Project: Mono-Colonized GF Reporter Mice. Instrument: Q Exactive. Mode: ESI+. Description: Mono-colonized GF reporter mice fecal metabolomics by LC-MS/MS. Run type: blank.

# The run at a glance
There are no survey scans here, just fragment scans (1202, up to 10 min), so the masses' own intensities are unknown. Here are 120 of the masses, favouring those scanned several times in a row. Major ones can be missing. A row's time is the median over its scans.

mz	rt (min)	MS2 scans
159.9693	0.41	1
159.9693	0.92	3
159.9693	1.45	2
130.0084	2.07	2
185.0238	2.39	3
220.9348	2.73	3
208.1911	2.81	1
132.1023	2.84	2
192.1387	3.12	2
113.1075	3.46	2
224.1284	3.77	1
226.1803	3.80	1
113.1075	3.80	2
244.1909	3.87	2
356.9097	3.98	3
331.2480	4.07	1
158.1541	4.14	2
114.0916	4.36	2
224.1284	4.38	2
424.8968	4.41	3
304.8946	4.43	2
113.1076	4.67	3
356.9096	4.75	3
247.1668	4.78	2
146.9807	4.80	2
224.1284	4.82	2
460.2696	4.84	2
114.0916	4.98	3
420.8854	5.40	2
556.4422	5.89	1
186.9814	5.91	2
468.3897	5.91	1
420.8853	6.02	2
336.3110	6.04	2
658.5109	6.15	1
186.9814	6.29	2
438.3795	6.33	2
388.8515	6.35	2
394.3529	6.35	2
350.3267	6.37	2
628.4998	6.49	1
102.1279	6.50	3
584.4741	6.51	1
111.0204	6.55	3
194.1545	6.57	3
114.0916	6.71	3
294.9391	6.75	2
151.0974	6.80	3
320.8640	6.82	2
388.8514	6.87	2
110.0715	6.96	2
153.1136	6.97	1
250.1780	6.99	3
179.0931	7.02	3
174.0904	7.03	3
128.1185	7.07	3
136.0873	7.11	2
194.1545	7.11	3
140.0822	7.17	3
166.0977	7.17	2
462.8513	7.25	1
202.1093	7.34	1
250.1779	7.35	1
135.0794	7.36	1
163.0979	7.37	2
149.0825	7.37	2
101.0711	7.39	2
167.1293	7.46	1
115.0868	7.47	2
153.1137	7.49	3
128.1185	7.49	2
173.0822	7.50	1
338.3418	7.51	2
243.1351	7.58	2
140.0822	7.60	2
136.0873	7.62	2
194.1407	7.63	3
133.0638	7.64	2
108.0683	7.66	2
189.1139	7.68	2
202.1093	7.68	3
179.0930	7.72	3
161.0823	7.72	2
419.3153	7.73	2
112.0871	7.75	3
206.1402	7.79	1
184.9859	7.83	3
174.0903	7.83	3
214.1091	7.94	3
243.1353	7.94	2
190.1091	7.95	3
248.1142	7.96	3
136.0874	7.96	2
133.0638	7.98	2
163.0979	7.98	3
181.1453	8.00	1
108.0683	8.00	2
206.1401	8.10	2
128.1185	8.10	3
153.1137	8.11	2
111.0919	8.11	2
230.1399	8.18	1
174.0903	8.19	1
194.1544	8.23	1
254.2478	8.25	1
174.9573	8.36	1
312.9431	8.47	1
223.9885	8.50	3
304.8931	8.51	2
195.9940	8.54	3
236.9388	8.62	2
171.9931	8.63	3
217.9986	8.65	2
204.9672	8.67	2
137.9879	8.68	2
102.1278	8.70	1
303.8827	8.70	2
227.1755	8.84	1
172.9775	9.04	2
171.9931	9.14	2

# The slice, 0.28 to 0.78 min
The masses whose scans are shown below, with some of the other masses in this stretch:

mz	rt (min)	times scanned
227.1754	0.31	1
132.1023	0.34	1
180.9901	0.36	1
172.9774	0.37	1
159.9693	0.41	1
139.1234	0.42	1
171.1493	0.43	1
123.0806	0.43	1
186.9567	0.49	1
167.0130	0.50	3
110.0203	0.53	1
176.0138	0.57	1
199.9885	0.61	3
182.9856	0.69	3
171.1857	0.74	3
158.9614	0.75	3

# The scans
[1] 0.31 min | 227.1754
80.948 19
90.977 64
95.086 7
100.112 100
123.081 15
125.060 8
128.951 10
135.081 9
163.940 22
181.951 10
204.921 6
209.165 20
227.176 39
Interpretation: Best ion formula, uncertain: C12H23N2O2+.
Assigned peaks: 227.176 C12H23N2O2+ (precursor) | 209.165 C12H21N2O+ (H2O lost) | 135.081 C9H11O+ | 125.060 C7H9O2+ (C5H14N2 lost) | 123.081 C8H11O+ (C4H12N2O lost) | 100.112 C6H14N+ (C6H9NO2 lost) | 95.086 C7H11+ (C5H12N2O2 lost)
Structure candidates for C12H22N2O2 [M+H]+, most likely first: 1,8-diazacyclotetradecane-2,7-dione, O=C1CCCCC(=O)NCCCCCCN1: 24% | not listed: 76%

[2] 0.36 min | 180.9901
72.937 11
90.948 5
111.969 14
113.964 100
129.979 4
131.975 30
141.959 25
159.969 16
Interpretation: Reads as inorganic or metal-containing ion.

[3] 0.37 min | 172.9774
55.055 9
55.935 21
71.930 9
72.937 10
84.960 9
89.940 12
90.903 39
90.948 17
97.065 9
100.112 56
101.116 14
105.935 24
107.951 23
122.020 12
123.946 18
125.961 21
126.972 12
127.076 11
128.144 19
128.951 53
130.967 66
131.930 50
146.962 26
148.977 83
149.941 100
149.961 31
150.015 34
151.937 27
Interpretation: Reads as inorganic or metal-containing ion.

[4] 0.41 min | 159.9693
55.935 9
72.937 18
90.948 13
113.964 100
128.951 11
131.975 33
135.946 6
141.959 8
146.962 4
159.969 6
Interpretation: Reads as inorganic or metal-containing ion.

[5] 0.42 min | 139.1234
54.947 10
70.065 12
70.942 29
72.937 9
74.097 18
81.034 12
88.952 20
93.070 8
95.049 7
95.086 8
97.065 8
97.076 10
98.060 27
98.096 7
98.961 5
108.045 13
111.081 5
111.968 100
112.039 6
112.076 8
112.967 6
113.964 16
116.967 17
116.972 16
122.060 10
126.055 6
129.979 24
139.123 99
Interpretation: Best ion formula, uncertain: C8H15N2+. This spectrum alone may not be enough to confirm it. Much of the strong signal is not assigned to this ion.

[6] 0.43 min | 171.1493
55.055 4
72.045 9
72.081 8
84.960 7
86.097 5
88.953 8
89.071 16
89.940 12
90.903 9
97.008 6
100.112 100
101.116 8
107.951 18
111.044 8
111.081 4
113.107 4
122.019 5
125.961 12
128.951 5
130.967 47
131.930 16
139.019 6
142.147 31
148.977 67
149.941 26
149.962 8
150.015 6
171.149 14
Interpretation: C9H19N2O+; most likely C9H18N2O as [M+H]+. No structure assigned. Much of the strong signal is not assigned to this ion.

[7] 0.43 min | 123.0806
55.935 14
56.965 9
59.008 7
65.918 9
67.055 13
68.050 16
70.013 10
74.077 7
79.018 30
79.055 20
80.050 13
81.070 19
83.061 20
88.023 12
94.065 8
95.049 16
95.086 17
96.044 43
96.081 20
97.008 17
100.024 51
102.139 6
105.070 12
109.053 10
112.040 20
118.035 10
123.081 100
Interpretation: C8H11O+; most likely C8H10O as [M+H]+. No structure assigned.

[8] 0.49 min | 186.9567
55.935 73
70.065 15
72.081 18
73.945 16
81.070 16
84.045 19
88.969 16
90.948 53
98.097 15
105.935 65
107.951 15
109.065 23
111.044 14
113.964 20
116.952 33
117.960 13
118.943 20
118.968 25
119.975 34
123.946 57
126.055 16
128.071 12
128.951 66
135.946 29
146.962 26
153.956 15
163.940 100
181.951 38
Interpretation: Reads as inorganic or metal-containing ion.

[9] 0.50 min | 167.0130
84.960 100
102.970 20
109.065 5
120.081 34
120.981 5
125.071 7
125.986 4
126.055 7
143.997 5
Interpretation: Probably not a sample metabolite as such: calcium adduct ion, CaC5H7N2O2+.

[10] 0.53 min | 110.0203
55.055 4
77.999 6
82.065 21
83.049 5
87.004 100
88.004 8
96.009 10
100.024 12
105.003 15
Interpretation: Reads as inorganic or metal-containing ion.

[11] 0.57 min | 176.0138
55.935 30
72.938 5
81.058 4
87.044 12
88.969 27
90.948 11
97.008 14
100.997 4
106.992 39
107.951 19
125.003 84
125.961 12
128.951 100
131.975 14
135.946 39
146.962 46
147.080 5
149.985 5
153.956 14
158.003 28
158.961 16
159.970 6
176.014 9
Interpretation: Reads as inorganic or metal-containing ion. This scan alone may not settle the call.

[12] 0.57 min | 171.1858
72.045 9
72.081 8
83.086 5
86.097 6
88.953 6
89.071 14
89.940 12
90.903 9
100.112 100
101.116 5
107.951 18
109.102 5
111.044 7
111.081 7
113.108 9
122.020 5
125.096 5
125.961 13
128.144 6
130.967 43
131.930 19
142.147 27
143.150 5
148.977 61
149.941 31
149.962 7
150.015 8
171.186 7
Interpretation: C10H23N2+; most likely C10H22N2 as [M+H]+. No structure assigned. Much of the strong signal is not assigned to this ion.

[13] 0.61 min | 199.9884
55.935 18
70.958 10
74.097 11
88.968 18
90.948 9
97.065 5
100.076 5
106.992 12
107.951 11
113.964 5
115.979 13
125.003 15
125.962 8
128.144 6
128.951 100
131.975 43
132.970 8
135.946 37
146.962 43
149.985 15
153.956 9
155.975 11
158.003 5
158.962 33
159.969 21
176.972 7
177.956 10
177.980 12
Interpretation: Reads as inorganic or metal-containing ion.

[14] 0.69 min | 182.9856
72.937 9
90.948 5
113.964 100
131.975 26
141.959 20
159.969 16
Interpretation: Reads as inorganic or metal-containing ion.

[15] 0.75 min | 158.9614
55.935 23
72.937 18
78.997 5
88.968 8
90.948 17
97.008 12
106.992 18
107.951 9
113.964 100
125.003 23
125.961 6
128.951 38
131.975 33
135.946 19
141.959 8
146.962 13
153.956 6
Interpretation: Reads as salt cluster ion.

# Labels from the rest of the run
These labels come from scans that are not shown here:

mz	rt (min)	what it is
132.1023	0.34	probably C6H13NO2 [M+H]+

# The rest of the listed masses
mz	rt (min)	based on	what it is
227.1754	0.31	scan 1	tentatively C12H23N2O2+
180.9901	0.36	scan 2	probably an inorganic or metal-containing ion
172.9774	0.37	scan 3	probably an inorganic or metal-containing ion
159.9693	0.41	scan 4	probably an inorganic or metal-containing ion
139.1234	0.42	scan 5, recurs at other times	tentatively C8H15N2+ (the spectrum may be mixed) (perhaps background, or a peak's tail)
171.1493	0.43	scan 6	probably C9H18N2O [M+H]+ (the spectrum may be mixed)
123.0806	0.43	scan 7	probably C8H10O [M+H]+
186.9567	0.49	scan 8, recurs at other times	probably an inorganic or metal-containing ion (perhaps background, or a peak's tail)
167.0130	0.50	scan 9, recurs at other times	probably a calcium adduct ion (perhaps background, or a peak's tail)
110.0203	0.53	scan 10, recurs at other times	probably an inorganic or metal-containing ion (perhaps background, or a peak's tail)
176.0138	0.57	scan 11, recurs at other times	probably an inorganic or metal-containing ion (perhaps background, or a peak's tail)
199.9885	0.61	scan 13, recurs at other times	probably an inorganic or metal-containing ion (perhaps background, or a peak's tail)
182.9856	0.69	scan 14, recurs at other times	probably an inorganic or metal-containing ion (perhaps background, or a peak's tail)
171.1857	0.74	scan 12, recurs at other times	probably C10H22N2 [M+H]+ (the spectrum may be mixed) (perhaps background, or a peak's tail)
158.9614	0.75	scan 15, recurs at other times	probably a salt cluster ion (perhaps background, or a peak's tail)